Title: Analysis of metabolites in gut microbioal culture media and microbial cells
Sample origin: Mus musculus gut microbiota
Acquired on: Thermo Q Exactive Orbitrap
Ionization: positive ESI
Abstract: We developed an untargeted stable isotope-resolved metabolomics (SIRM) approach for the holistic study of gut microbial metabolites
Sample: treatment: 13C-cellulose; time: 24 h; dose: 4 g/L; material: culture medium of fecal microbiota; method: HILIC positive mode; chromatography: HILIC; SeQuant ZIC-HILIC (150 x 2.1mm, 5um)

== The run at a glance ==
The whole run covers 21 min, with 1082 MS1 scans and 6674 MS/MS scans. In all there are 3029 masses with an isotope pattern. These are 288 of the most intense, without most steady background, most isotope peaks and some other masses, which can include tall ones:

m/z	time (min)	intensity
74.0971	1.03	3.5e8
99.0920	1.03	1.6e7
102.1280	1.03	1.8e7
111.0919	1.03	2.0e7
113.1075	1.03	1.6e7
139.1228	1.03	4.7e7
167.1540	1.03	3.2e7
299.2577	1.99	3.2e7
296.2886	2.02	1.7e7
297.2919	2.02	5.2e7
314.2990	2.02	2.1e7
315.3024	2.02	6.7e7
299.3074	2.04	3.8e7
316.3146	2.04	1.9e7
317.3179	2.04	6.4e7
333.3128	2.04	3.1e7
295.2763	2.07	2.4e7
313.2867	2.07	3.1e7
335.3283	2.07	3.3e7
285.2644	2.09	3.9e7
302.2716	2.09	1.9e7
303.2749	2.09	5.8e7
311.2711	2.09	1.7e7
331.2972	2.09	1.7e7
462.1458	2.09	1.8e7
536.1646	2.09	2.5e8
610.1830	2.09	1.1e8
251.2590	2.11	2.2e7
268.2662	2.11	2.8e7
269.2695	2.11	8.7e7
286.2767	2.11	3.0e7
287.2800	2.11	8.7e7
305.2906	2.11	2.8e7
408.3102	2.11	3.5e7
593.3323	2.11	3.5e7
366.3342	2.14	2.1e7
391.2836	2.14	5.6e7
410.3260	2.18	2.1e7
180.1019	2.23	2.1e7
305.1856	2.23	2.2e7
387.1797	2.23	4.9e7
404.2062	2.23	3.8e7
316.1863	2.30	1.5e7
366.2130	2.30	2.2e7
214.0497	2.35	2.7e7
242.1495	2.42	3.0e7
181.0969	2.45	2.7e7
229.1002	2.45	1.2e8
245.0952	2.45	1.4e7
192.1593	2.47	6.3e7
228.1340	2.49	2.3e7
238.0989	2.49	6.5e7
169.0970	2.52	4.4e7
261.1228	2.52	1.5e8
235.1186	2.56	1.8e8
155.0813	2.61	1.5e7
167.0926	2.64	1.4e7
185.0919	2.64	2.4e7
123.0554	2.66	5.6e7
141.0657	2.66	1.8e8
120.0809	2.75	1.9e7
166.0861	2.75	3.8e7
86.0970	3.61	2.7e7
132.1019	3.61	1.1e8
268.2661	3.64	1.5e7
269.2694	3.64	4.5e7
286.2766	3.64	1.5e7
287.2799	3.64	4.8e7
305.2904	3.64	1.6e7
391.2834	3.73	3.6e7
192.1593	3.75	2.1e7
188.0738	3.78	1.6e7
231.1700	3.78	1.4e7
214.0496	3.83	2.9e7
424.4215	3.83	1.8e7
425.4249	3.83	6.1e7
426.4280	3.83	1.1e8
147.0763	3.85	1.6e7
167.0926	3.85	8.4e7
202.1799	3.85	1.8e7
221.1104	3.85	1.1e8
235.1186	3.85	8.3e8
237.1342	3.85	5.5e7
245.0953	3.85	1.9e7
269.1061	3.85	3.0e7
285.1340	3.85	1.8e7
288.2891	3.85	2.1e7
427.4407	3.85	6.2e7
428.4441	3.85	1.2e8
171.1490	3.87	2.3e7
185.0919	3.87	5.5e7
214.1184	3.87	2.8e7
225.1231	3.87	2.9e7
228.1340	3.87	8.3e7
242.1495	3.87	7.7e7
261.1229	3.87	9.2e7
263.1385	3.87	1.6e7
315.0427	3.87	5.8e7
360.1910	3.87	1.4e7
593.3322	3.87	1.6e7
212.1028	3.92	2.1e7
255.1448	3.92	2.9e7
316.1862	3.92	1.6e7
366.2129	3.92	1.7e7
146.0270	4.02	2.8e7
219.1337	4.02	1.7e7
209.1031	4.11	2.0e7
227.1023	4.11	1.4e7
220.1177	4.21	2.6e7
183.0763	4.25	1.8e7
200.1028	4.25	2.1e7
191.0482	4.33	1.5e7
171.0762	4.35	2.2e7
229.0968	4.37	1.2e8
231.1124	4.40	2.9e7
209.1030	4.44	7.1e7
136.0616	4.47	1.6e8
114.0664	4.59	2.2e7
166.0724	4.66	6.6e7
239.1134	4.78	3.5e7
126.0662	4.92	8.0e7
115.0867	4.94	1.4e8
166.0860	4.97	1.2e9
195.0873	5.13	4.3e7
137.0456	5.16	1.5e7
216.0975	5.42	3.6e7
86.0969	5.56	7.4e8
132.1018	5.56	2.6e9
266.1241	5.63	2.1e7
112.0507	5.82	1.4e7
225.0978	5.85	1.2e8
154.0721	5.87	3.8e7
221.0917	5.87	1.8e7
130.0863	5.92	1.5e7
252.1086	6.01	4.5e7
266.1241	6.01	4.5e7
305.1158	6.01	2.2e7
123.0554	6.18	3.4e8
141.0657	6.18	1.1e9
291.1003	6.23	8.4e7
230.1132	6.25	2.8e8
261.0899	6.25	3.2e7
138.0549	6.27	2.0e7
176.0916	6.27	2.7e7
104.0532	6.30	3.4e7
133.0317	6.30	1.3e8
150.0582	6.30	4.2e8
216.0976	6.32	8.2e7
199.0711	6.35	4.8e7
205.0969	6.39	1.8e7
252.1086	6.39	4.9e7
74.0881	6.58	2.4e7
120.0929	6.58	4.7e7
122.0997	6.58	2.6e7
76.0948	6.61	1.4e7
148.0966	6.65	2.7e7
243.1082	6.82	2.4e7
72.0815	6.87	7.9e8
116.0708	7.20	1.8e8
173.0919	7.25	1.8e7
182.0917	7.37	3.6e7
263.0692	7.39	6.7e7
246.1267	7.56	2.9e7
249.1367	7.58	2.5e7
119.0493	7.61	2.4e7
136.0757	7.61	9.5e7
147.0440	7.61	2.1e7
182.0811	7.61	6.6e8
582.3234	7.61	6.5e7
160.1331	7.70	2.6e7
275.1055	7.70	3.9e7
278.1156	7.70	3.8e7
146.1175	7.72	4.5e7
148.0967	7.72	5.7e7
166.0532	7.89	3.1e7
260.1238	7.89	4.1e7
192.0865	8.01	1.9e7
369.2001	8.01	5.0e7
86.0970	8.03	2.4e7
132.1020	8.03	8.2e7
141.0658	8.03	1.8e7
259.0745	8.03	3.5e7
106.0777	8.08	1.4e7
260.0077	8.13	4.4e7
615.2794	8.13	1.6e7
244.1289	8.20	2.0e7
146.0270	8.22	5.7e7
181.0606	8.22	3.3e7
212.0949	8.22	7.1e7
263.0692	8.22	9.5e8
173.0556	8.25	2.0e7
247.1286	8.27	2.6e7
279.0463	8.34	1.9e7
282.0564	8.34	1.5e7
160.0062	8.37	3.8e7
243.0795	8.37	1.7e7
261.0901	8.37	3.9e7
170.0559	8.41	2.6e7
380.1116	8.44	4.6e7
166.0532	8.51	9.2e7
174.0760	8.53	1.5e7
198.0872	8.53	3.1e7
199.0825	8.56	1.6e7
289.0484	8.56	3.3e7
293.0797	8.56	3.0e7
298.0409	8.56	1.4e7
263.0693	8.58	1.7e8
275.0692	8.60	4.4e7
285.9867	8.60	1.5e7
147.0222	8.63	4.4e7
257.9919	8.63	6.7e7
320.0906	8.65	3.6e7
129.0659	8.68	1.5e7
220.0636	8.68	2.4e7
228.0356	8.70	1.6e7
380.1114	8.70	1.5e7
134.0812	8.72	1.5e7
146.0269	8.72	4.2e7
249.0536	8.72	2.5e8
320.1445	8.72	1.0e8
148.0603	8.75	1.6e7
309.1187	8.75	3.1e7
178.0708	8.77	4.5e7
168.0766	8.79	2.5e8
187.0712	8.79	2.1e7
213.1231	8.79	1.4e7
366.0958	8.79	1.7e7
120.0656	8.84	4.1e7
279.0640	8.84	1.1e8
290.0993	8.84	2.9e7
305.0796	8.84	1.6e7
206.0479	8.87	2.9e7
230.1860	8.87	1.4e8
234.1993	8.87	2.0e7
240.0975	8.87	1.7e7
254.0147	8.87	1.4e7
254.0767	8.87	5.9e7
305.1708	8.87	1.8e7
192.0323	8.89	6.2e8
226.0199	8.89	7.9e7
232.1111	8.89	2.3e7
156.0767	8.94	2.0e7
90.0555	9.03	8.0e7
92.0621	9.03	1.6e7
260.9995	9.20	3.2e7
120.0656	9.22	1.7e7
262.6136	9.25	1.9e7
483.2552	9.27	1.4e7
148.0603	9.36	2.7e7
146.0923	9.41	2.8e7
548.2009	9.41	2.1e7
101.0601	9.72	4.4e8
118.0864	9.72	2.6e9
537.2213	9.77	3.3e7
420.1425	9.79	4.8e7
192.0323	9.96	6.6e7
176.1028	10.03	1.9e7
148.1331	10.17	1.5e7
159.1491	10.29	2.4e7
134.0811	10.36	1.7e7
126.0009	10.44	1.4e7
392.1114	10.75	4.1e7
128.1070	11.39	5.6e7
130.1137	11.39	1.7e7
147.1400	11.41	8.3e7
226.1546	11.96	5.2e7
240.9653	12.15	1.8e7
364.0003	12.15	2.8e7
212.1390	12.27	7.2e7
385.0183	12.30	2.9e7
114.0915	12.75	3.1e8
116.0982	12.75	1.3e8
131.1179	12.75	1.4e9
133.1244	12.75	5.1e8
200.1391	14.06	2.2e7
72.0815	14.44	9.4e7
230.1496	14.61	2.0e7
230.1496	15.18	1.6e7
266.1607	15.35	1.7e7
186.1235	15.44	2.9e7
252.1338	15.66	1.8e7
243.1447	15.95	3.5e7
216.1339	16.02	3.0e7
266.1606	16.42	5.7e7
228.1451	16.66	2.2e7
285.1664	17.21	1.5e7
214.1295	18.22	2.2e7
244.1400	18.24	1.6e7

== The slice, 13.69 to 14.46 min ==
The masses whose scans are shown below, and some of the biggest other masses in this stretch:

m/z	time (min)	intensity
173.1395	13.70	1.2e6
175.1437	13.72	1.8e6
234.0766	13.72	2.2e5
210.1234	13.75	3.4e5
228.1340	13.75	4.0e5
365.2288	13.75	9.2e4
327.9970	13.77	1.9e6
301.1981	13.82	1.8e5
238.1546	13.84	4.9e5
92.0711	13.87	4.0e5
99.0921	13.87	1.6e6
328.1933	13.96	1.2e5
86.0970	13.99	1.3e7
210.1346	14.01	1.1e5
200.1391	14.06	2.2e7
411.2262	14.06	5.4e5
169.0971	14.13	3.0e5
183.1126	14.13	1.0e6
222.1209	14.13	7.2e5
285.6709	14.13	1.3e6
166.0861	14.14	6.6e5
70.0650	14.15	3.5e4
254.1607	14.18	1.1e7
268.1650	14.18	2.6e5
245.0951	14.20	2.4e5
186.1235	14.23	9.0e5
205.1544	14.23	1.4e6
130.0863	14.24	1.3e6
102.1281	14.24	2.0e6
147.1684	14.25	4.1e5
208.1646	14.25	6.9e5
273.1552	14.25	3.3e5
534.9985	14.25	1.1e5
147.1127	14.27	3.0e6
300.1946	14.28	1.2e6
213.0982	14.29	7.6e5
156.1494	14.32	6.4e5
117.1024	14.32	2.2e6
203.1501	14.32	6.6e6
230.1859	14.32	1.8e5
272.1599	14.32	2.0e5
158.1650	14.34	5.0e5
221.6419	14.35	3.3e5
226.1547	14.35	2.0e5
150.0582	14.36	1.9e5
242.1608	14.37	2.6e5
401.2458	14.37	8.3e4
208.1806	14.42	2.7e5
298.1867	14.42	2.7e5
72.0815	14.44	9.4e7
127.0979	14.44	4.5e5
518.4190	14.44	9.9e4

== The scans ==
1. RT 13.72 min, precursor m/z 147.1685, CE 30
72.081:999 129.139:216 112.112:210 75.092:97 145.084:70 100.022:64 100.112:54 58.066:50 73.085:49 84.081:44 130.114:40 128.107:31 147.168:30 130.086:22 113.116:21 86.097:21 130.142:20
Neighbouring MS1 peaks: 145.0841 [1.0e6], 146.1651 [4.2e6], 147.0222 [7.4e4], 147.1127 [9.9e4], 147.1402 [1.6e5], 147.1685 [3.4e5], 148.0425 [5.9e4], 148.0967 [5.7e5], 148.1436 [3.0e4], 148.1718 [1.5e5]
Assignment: [M+H]+ of C7H19N3; best candidate, uncertain: spermidine, NCCCCNCCCN. (p = 0.68) Class: Organonitrogen compounds. The selected precursor is its M+1 isotope peak. The spectrum may be mixed.

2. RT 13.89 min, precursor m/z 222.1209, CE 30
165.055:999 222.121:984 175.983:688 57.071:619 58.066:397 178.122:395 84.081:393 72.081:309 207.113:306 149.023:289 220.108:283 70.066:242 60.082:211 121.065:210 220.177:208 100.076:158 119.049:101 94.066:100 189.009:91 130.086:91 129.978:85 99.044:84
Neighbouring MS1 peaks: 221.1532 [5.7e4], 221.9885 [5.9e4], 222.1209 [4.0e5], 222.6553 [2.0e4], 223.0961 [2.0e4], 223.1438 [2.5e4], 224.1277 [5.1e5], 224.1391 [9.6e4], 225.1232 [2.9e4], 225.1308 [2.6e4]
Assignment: Fragments with one fitting formula: 84.081 C5H10N+, 72.081 C4H10N+, 70.066 C4H8N+, 58.066 C3H8N+, 57.071 C4H9+. Often a marker: 84.081 (lysine or pipecolate immonium), 70.066 (proline immonium); isomers are possible. No confident formula. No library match.

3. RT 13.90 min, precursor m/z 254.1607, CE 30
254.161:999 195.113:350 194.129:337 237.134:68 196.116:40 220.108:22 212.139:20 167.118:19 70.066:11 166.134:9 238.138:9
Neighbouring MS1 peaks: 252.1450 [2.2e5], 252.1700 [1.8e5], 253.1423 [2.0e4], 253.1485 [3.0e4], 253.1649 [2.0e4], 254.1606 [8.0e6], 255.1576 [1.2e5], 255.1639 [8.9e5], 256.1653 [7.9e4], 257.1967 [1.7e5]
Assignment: Losses from the precursor: NH3 to 237.134. Tentatively Verpacamide A, NC(N)=NCCCC1NC(=O)C2CCCN2C1=O or a related isomer (C11H19N5O2, [M+H]+). (p = 0.58) Class: Carboxylic acids and derivatives.

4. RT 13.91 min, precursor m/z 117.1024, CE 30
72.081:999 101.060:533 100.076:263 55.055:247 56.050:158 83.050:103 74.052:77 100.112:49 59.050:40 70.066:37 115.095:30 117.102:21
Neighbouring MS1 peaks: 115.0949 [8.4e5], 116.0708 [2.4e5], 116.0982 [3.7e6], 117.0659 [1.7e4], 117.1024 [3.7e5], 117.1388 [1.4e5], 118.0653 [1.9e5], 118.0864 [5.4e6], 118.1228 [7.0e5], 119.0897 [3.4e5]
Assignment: Assigned product ions: 100.076 C5H10NO+, 72.081 C4H10N+, 56.050 C3H6N+, 55.055 C4H7+. Composition C5H13N2O+; not identified further. (p = 1.00).
Chance of each structure for C5H12N2O [M+H]+:
  N-(4-aminobutyl)formamide, NCCCCNC=O (in silico) (0.13)
  other (0.87)

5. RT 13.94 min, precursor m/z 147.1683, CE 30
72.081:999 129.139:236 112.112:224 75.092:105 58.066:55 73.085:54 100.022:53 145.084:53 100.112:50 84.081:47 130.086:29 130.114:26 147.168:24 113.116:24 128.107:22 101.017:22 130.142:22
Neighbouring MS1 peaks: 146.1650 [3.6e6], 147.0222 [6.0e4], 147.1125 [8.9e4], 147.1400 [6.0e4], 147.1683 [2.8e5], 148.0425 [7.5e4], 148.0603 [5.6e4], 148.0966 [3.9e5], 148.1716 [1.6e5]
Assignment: [M+H]+ of C7H19N3; best candidate, uncertain: spermidine, NCCCCNCCCN. (p = 0.68) Class: Organonitrogen compounds. The selected precursor is its M+1 isotope peak.

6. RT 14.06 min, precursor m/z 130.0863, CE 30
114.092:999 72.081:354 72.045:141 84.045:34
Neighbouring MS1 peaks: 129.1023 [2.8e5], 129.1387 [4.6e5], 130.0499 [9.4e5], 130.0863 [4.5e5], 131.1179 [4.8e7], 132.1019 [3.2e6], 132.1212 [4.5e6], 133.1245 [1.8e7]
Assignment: Fragments: 72.081 C4H10N+, 72.045 C3H6NO+. Ion C6H12NO2+, likely [M+H]+ of C6H11NO2; structure open. The spectrum may be mixed.

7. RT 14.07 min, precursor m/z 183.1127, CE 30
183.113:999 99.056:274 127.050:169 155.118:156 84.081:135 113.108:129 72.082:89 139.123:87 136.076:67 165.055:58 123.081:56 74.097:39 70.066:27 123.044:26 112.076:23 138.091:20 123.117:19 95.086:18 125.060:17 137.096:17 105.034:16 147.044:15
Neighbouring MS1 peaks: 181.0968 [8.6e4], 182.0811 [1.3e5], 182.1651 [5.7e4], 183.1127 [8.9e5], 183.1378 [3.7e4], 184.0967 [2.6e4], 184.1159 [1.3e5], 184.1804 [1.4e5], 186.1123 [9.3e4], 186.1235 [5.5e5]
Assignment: Assigned ions: 155.118 C8H15N2O+, 127.050 C5H7N2O2+, 99.056 C4H7N2O+. Composition C9H15N2O2+; not identified further. (p = 0.92)

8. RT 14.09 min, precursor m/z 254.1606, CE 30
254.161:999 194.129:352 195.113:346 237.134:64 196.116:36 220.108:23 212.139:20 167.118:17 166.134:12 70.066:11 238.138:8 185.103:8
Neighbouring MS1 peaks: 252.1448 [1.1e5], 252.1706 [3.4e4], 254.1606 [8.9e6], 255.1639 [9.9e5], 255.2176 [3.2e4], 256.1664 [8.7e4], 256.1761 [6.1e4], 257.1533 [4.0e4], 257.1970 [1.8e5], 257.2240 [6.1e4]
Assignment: Losses from the precursor: NH3 to 237.134. Tentatively Verpacamide A, NC(N)=NCCCC1NC(=O)C2CCCN2C1=O or a related isomer (C11H19N5O2, [M+H]+). (p = 0.59) Class: Carboxylic acids and derivatives.

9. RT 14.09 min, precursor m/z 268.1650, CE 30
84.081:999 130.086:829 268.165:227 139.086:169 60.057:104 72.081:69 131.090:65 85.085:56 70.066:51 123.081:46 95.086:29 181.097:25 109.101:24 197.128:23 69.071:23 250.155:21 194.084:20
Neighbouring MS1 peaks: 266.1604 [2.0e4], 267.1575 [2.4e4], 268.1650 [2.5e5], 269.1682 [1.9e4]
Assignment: Peaks explained: 130.086 C6H12NO2+, 84.081 C5H10N+. Best ion formula, uncertain: C13H22N3O3+. (p = 0.51) Class: Carboxylic acids and derivatives.

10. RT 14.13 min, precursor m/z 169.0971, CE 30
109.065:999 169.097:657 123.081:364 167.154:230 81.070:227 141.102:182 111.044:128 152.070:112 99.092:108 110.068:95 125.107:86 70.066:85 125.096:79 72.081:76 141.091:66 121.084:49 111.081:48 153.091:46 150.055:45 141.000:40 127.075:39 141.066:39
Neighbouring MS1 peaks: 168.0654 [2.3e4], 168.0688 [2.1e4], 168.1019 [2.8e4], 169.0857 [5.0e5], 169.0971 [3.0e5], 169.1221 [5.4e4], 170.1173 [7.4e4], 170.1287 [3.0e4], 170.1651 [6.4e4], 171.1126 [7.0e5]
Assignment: Assigned ions: 141.102 C7H13N2O+, 109.065 C7H9O+, 81.070 C6H9+. Ion C8H13N2O2+, likely [M+H]+ of C8H12N2O2; structure open. (p = 0.78) The spectrum may be mixed.

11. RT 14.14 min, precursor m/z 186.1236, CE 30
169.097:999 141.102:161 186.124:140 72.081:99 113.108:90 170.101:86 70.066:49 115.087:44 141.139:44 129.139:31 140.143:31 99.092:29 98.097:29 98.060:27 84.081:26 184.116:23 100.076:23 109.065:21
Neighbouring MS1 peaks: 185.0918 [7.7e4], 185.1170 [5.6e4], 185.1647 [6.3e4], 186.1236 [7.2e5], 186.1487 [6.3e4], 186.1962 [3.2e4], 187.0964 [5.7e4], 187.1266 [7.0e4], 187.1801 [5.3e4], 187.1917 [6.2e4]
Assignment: Assigned product ions: 169.097 C8H13N2O2+, 141.102 C7H13N2O+. Composition C8H16N3O2+; not identified further. (p = 0.99)

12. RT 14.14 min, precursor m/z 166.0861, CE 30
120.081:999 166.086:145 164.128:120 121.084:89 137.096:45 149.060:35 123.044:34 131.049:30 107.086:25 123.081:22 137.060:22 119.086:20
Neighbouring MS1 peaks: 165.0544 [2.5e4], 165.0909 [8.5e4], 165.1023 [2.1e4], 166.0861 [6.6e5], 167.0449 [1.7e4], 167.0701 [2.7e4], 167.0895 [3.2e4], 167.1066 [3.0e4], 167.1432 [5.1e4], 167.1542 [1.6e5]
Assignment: Losses from the precursor: CH2O2 to 120.081. [M+H]+ of C9H11NO2, probably Phenylalanine, NC(Cc1ccccc1)C(=O)O. (p = 0.90). Class: Carboxylic acids and derivatives.
Chance of each structure for C9H11NO2 [M+H]+:
  Phenylalanine, NC(Cc1ccccc1)C(=O)O (0.90)
  other (0.10)

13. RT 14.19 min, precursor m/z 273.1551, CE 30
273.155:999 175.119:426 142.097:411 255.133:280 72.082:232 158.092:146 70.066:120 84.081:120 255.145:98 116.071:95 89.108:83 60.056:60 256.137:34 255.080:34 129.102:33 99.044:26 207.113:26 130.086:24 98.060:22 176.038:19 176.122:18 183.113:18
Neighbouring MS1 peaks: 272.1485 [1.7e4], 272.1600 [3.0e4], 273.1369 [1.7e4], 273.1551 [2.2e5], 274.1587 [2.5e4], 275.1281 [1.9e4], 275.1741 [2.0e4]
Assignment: Losses from the precursor: H2O to 255.145. Fragments with one fitting formula: 158.092 C6H12N3O2+, 142.097 C6H12N3O+, 84.081 C5H10N+, 72.082 C4H10N+, 70.066 C4H8N+. Often a marker: 84.081 (lysine or pipecolate immonium), 70.066 (proline immonium); isomers are possible. No confident formula. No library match.

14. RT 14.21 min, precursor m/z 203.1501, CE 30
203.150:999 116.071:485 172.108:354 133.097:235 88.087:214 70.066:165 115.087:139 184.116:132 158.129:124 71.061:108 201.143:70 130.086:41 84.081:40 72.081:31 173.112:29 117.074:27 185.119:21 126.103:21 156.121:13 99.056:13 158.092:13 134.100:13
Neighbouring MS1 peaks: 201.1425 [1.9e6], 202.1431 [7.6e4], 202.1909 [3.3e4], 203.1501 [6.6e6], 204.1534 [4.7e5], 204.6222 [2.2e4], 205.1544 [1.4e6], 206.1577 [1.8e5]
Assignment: Assigned ions: 172.108 C7H14N3O2+, 133.097 C5H13N2O2+, 116.071 C5H10NO2+. Best structure, with high confidence: Symmetric dimethylarginine, CN=C(NC)NCCCC(N)C(=O)O (C8H18N4O2, [M+H]+). (p = 0.93). Class: Carboxylic acids and derivatives.
Chance of each structure for C8H18N4O2 [M+H]+:
  Symmetric dimethylarginine, CN=C(NC)NCCCC(N)C(=O)O (0.93)
  other (0.07)

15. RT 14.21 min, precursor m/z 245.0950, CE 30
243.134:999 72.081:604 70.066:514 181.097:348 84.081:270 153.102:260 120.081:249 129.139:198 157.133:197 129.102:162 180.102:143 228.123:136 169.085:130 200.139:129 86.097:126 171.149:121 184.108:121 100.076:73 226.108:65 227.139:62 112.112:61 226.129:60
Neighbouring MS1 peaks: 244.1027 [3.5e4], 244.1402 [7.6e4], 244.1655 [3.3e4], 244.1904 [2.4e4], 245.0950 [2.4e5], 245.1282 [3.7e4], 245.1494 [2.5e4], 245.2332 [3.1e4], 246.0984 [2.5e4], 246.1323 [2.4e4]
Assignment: Best ion formula, uncertain: C10H17N2O3S+. This spectrum alone may not be enough to confirm it. (p = 0.67).
Chance of each structure for C10H16N2O3S [M+H]+:
  CSCCC1NC(=O)C2CC(O)CN2C1=O (0.27)
  CSCCC1N=C(O)C2CCC(O)N2C1=O (in silico) (0.04)
  other (0.69)

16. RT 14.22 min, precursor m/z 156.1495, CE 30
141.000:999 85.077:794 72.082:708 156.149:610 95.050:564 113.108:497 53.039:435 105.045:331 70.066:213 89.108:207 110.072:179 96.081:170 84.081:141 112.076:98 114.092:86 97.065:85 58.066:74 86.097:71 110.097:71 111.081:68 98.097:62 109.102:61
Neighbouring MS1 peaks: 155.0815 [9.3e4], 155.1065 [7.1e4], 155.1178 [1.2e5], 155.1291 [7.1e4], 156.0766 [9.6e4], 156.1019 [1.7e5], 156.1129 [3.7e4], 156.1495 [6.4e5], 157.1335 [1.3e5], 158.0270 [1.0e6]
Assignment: Fragments: 113.108 C6H13N2+, 85.077 C4H9N2+, 72.082 C4H10N+. Best ion formula, uncertain: C8H18N3+. (p = 0.80)

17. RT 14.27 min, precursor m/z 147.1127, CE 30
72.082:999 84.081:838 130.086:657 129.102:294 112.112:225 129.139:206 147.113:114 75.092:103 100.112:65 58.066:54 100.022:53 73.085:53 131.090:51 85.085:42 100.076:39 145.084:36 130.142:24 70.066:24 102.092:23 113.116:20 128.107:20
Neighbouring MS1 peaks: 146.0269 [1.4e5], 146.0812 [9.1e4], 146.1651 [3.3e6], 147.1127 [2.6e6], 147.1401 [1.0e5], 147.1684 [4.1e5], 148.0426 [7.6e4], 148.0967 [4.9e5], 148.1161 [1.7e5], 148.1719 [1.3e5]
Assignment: Fragment formulas: 130.086 C6H12NO2+, 129.102 C6H13N2O+, 84.081 C5H10N+, 75.092 C3H11N2+, 72.082 C4H10N+, 58.066 C3H8N+. Composition C6H15N2O2+; not identified further. (p = 1.00)

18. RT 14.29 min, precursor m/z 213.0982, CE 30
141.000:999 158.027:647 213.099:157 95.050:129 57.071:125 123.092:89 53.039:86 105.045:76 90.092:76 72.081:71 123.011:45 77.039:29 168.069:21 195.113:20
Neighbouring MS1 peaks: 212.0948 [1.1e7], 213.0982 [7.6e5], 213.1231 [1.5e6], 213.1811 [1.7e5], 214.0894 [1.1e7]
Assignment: Best ion formula, uncertain: C7H18NO4S+. The selected precursor is its M+1 isotope peak. The spectrum may be mixed.

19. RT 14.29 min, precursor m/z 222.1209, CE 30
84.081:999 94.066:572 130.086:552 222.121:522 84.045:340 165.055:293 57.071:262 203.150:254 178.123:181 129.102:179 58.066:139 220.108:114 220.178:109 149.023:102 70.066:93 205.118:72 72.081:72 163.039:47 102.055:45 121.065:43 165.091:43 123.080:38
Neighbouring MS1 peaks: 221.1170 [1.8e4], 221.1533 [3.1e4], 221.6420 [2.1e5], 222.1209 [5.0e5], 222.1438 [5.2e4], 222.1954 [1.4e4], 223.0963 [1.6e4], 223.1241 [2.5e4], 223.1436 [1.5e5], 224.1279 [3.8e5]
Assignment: Fragments with one fitting formula: 94.066 C6H8N+, 84.081 C5H10N+, 84.045 C4H6NO+, 58.066 C3H8N+, 57.071 C4H9+. Often a marker: 84.081 (lysine or pipecolate immonium), 84.045 (glutamate or glutamine fragment); isomers are possible. No confident formula. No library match.

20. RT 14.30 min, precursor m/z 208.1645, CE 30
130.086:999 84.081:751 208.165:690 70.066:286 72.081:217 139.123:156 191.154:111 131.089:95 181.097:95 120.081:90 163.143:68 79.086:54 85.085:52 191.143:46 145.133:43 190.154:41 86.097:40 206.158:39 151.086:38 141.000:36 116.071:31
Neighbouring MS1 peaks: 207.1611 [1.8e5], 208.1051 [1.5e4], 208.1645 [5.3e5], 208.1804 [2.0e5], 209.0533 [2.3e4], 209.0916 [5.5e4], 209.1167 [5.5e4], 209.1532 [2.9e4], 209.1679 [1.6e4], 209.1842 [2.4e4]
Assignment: Candidate ion formulas, none certain: C8H22N3O3+, score 0.64. Top candidate: [M+H]+ of C8H21N3O3. Under C8H22N3O3+: assigned ions: 130.086 C6H12NO2+, 86.097 C5H12N+, 84.081 C5H10N+, 72.081 C4H10N+, 70.066 C4H8N+. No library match.

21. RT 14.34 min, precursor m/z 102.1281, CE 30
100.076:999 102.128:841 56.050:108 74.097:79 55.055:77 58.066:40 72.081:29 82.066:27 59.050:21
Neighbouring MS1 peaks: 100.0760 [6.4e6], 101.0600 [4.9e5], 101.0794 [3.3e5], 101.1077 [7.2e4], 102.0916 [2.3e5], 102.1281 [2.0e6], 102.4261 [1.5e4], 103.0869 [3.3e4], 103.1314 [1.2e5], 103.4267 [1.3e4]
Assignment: Fragment formulas: 74.097 C4H12N+, 55.055 C4H7+. Best ion formula, uncertain: C6H16N+.

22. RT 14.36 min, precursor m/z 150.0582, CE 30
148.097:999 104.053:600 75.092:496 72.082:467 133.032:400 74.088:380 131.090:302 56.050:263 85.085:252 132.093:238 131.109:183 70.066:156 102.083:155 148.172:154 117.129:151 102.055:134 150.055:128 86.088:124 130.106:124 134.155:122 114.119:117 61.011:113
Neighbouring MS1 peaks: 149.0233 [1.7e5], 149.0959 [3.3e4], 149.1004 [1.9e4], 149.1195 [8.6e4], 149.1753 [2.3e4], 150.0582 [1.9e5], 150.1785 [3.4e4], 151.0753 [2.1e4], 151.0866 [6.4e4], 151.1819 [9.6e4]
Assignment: Losses from the precursor: NH3 to 133.032, CH2O2 to 104.053, CH4S to 102.055. Fragments: 133.032 C5H9O2S+, 104.053 C4H10NS+, 102.055 C4H8NO2+, 72.082 C4H10N+, 70.066 C4H8N+, 56.050 C3H6N+. Composition C5H12NO2S+; not identified further.

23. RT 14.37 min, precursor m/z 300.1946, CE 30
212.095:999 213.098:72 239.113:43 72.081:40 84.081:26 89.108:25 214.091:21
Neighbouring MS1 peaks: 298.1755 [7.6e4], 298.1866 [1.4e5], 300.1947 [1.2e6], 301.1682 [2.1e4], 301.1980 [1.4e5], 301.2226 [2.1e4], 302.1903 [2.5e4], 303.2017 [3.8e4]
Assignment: No confident formula. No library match.

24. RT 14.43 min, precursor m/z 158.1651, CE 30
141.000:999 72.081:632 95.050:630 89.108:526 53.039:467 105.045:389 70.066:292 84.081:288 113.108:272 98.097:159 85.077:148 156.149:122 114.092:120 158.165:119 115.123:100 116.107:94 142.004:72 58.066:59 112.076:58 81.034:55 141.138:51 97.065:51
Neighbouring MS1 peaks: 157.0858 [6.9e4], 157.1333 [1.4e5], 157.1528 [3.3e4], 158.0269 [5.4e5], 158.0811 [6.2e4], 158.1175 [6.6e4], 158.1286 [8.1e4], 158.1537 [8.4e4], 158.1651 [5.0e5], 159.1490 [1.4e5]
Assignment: Assigned ions: 113.108 C6H13N2+, 89.108 C4H13N2+, 84.081 C5H10N+, 72.081 C4H10N+, 70.066 C4H8N+, 53.039 C4H5+. Composition C8H20N3+; not identified further. (p = 0.92) The spectrum may be mixed.

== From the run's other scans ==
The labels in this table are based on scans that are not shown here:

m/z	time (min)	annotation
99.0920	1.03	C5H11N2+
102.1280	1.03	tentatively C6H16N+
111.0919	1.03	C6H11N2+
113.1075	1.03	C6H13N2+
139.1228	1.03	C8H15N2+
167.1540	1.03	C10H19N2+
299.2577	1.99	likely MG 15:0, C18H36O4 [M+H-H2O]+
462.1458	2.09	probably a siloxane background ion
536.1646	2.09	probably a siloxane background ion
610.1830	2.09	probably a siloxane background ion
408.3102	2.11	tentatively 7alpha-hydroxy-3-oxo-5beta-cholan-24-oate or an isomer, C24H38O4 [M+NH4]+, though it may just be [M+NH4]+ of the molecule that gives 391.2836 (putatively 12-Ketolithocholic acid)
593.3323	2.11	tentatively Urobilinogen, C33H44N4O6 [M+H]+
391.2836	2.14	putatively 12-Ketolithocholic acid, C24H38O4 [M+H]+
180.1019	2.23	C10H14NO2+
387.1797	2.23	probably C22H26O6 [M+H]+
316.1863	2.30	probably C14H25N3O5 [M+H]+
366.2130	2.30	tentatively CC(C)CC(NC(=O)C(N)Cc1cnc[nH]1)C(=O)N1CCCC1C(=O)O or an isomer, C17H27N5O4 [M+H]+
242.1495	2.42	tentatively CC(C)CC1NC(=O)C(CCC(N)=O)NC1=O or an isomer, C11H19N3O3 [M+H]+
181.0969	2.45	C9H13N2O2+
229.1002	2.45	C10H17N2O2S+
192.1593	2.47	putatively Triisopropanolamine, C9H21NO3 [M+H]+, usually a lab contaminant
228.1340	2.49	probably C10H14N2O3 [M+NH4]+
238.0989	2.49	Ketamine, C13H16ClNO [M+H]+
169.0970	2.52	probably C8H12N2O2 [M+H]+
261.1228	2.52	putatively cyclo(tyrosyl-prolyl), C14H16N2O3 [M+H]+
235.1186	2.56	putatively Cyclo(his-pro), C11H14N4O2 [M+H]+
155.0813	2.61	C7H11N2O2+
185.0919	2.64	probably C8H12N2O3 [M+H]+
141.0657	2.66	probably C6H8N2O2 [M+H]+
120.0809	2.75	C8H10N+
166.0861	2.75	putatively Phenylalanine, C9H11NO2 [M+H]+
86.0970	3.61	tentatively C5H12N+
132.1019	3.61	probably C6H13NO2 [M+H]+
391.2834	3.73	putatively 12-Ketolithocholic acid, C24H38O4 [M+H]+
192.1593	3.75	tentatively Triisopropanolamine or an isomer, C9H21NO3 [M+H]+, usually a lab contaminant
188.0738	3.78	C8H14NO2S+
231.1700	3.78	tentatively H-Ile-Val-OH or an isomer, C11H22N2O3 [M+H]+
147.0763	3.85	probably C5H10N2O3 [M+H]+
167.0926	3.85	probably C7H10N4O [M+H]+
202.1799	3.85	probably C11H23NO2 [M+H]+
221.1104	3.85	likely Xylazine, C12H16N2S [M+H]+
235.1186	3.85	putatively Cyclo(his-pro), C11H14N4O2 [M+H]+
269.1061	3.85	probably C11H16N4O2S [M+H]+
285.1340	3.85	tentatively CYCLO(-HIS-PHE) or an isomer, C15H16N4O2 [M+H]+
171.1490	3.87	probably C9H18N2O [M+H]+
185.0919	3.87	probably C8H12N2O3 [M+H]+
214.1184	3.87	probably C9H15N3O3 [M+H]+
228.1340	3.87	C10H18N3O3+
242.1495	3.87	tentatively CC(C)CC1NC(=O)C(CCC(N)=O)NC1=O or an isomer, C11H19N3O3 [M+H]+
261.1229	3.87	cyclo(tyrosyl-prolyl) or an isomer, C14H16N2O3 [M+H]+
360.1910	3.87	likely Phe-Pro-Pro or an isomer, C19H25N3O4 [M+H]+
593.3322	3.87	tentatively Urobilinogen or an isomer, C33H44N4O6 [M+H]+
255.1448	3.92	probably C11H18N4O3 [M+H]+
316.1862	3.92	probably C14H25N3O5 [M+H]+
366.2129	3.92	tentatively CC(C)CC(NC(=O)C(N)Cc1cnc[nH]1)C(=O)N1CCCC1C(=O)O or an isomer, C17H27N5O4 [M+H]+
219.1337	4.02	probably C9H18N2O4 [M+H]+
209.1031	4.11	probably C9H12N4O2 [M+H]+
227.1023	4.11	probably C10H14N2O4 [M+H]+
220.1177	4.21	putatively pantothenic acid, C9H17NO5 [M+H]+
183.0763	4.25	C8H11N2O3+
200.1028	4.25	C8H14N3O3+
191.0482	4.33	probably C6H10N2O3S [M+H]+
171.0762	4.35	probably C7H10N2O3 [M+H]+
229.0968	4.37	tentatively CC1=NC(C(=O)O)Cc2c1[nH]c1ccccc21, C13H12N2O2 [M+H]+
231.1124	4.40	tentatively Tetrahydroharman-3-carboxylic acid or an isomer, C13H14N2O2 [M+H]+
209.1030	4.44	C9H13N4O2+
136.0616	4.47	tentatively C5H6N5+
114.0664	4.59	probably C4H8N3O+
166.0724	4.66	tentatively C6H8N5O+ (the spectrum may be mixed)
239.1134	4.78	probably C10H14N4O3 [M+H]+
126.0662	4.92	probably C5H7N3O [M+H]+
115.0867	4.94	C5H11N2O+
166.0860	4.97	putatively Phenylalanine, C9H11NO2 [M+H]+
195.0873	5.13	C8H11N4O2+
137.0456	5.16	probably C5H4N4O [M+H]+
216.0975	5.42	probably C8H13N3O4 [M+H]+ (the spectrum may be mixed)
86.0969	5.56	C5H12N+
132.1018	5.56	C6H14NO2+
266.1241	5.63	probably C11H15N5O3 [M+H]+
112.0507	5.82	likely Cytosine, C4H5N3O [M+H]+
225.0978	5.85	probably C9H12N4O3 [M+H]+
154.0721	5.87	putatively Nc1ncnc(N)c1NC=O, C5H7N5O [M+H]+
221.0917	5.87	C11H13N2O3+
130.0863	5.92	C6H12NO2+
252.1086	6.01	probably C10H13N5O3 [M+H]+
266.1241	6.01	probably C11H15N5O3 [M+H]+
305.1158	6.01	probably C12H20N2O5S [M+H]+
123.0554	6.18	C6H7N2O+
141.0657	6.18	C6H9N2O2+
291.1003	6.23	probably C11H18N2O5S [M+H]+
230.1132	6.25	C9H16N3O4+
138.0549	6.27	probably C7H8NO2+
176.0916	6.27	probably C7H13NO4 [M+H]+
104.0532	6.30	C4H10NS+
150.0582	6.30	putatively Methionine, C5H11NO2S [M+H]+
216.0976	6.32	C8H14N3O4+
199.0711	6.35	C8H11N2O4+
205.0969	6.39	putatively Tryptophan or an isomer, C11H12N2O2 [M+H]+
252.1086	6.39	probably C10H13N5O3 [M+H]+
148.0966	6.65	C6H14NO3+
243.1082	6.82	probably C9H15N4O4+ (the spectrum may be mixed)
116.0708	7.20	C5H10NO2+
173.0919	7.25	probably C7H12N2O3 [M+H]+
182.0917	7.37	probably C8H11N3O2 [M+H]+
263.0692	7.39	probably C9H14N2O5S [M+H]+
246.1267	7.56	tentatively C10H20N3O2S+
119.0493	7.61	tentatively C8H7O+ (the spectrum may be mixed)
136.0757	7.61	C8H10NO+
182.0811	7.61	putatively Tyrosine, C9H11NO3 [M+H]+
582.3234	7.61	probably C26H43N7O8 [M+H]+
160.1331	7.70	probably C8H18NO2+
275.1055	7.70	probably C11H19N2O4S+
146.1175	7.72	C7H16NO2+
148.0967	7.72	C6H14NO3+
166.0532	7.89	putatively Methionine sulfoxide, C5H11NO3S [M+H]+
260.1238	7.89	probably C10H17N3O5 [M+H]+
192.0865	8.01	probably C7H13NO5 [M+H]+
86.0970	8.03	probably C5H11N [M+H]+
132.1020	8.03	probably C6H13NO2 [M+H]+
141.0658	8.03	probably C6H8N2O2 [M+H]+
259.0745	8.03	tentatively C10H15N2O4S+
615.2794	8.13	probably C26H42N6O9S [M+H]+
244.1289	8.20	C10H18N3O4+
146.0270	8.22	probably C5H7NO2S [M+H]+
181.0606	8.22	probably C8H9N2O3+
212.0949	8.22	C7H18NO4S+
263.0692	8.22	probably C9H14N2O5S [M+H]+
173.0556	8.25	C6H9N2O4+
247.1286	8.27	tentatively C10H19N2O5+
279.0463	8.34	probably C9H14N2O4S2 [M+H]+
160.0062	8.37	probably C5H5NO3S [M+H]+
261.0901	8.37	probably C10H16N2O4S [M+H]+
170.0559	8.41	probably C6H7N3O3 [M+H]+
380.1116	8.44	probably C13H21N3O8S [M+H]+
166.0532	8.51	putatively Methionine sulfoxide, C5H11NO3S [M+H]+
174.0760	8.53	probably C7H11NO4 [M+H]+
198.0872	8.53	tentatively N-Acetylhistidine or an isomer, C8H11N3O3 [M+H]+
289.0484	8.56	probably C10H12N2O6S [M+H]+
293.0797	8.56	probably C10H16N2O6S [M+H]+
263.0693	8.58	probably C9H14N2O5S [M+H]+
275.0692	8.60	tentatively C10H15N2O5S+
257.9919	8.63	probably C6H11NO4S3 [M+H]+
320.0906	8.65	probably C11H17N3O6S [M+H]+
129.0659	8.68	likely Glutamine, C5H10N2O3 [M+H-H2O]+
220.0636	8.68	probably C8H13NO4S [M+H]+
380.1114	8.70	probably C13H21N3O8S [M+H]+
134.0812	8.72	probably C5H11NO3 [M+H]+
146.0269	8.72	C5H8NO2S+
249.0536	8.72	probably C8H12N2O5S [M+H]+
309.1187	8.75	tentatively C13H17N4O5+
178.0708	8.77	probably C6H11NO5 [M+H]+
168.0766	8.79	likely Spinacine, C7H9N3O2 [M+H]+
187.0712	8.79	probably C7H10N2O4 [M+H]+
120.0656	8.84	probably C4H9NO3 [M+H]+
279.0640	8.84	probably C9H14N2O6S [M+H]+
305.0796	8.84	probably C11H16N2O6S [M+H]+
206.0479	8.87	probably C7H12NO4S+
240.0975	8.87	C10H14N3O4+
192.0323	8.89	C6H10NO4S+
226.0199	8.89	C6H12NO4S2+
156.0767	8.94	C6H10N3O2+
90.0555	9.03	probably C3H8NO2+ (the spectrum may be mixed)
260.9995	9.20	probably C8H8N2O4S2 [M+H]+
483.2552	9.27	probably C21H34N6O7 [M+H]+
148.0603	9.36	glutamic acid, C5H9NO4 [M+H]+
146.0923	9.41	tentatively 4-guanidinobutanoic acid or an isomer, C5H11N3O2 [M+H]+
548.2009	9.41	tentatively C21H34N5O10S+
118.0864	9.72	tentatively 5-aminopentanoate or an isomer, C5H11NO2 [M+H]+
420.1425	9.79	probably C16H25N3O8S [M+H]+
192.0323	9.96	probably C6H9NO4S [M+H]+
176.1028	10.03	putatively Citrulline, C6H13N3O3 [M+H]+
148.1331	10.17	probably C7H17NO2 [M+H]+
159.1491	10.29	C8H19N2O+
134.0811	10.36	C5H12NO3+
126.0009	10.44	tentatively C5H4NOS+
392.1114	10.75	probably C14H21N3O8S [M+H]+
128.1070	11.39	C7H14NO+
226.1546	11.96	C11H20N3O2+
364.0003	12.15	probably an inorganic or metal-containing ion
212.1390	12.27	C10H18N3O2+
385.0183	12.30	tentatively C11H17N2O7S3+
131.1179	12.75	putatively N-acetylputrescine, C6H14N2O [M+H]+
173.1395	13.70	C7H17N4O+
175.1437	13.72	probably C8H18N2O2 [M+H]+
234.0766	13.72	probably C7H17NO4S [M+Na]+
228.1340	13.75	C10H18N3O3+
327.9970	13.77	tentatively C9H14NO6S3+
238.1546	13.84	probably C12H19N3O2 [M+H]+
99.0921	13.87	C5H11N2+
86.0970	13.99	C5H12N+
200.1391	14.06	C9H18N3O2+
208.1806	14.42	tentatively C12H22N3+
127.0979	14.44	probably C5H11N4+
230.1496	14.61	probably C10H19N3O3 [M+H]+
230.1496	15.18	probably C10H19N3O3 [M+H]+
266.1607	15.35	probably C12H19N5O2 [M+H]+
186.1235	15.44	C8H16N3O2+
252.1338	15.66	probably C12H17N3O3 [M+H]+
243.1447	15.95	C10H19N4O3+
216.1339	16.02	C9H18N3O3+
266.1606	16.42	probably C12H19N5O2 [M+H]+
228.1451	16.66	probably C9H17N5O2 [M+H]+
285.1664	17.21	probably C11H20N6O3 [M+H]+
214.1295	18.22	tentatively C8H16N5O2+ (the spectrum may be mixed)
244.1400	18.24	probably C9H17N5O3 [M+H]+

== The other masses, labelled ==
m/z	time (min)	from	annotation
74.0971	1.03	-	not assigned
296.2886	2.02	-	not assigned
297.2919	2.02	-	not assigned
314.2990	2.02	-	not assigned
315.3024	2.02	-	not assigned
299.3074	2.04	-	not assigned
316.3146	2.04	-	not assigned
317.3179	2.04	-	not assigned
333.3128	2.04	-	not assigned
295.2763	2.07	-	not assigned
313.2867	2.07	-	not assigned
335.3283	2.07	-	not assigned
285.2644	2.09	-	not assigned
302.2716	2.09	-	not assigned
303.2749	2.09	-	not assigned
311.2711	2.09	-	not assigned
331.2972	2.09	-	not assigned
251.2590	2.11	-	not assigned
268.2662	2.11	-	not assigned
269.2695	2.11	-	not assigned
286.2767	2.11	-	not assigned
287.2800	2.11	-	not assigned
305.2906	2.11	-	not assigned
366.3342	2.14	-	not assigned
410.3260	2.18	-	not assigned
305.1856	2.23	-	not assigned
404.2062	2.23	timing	probably [M+NH4]+ of the molecule that gives 387.1797 (C22H26O6)
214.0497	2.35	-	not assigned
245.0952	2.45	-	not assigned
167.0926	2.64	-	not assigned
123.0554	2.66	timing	probably [M+H-H2O]+ of the molecule that gives 141.0657 (C6H8N2O2)
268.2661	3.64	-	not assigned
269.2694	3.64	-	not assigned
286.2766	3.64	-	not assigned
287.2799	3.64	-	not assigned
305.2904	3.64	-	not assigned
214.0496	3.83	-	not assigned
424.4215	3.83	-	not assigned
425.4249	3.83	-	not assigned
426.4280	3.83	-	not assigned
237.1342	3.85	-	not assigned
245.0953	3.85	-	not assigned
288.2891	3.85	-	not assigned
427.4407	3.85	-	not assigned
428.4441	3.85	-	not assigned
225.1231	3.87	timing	probably [M+H-NH3]+ of the molecule that gives 242.1495 (tentatively CC(C)CC1NC(=O)C(CCC(N)=O)NC1=O or an isomer)
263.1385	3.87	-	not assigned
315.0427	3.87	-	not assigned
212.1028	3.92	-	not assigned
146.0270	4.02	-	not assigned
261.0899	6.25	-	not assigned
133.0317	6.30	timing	probably [M+H-NH3]+ of the molecule that gives 150.0582 (putatively Methionine)
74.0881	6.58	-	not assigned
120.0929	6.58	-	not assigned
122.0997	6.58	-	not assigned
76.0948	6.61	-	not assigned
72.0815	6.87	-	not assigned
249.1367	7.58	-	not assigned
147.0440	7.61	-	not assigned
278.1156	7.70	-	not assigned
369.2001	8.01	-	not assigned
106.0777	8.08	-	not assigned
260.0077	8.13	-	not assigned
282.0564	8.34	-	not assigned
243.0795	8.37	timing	probably [M+H-H2O]+ of the molecule that gives 261.0901 (C10H16N2O4S)
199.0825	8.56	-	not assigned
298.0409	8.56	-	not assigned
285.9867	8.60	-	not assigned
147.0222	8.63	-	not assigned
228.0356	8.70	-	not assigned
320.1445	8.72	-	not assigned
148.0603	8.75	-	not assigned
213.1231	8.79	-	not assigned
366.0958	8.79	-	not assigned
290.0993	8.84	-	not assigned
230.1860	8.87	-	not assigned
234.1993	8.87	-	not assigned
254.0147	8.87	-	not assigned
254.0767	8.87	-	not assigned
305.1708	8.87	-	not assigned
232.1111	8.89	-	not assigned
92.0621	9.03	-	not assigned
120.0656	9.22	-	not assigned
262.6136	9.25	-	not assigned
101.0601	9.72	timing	probably [M+H-NH3]+ of the molecule that gives 118.0864 (tentatively 5-aminopentanoate or an isomer)
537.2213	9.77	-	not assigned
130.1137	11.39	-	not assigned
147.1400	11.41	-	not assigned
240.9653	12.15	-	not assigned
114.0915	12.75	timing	probably [M+H-NH3]+ of the molecule that gives 131.1179 (putatively N-acetylputrescine)
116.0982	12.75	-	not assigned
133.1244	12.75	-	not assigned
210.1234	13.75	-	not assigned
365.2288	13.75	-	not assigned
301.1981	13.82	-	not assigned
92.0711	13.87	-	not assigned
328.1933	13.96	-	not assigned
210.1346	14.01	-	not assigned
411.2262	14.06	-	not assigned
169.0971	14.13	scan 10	probably C8H12N2O2 [M+H]+ (the spectrum may be mixed)
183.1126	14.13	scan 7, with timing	probably [M+H-NH3]+ of the molecule that gives 200.1391 (C9H17N3O2)
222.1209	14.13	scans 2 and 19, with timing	probably [M+Na]+ of the molecule that gives 200.1391 (C9H17N3O2)
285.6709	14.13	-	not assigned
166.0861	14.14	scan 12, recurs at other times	likely Phenylalanine, C9H11NO2 [M+H]+ (perhaps background, or a peak's tail)
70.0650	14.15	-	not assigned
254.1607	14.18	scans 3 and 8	tentatively Verpacamide A or an isomer, C11H19N5O2 [M+H]+
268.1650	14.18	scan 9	tentatively C13H22N3O3+
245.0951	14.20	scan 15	tentatively C10H17N2O3S+
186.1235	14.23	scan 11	C8H16N3O2+
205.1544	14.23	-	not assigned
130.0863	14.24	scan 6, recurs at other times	probably C6H11NO2 [M+H]+ (the spectrum may be mixed) (perhaps background, or a peak's tail)
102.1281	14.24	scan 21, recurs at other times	tentatively C6H16N+ (perhaps background, or a peak's tail)
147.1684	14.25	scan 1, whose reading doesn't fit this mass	not assigned
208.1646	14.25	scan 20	not assigned
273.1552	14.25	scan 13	not assigned
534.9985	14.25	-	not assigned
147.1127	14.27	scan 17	C6H15N2O2+
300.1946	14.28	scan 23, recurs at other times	not assigned (perhaps background, or a peak's tail)
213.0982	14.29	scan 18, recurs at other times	perhaps an isotope peak of C7H18NO4S+ (perhaps background, or a peak's tail)
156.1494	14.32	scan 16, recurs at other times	tentatively C8H18N3+ (perhaps background, or a peak's tail)
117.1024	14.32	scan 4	C5H13N2O+
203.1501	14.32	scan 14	Symmetric dimethylarginine, C8H18N4O2 [M+H]+
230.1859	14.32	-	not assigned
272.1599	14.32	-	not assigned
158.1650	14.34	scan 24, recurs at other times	C8H20N3+ (the spectrum may be mixed) (perhaps background, or a peak's tail)
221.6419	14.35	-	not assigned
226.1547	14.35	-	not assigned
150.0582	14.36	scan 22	probably C5H12NO2S+
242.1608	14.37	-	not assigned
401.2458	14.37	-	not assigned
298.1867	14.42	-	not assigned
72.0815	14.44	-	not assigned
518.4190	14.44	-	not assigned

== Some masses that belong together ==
- At 2.23 min, 2 masses probably come from one molecule, C22H26O6: 387.1797 [M+H]+ and 404.2062 [M+NH4]+.
- At 2.66 min, 2 masses probably come from one molecule, C6H8N2O2: 141.0657 [M+H]+ and 123.0554 [M+H-H2O]+.
- At 3.87 min, 2 masses probably come from one molecule, tentatively CC(C)CC1NC(=O)C(CCC(N)=O)NC1=O or an isomer (C11H19N3O3): 242.1495 [M+H]+ and 225.1231 [M+H-NH3]+.
- At 6.30 min, 2 masses probably come from one molecule, putatively Methionine (C5H11NO2S): 150.0582 [M+H]+ and 133.0317 [M+H-NH3]+.
- At 8.37 min, 2 masses probably come from one molecule, C10H16N2O4S: 261.0901 [M+H]+ and 243.0795 [M+H-H2O]+.
- At 9.72 min, 2 masses probably come from one molecule, tentatively 5-aminopentanoate or an isomer (C5H11NO2): 118.0864 [M+H]+ and 101.0601 [M+H-NH3]+.
- At 12.75 min, 2 masses probably come from one molecule, putatively N-acetylputrescine (C6H14N2O): 131.1179 [M+H]+ and 114.0915 [M+H-NH3]+.
- At 14.06 min, 3 masses probably come from one molecule, C9H17N3O2: 200.1391 [M+H]+, 222.1209 [M+Na]+ and 183.1126 [M+H-NH3]+.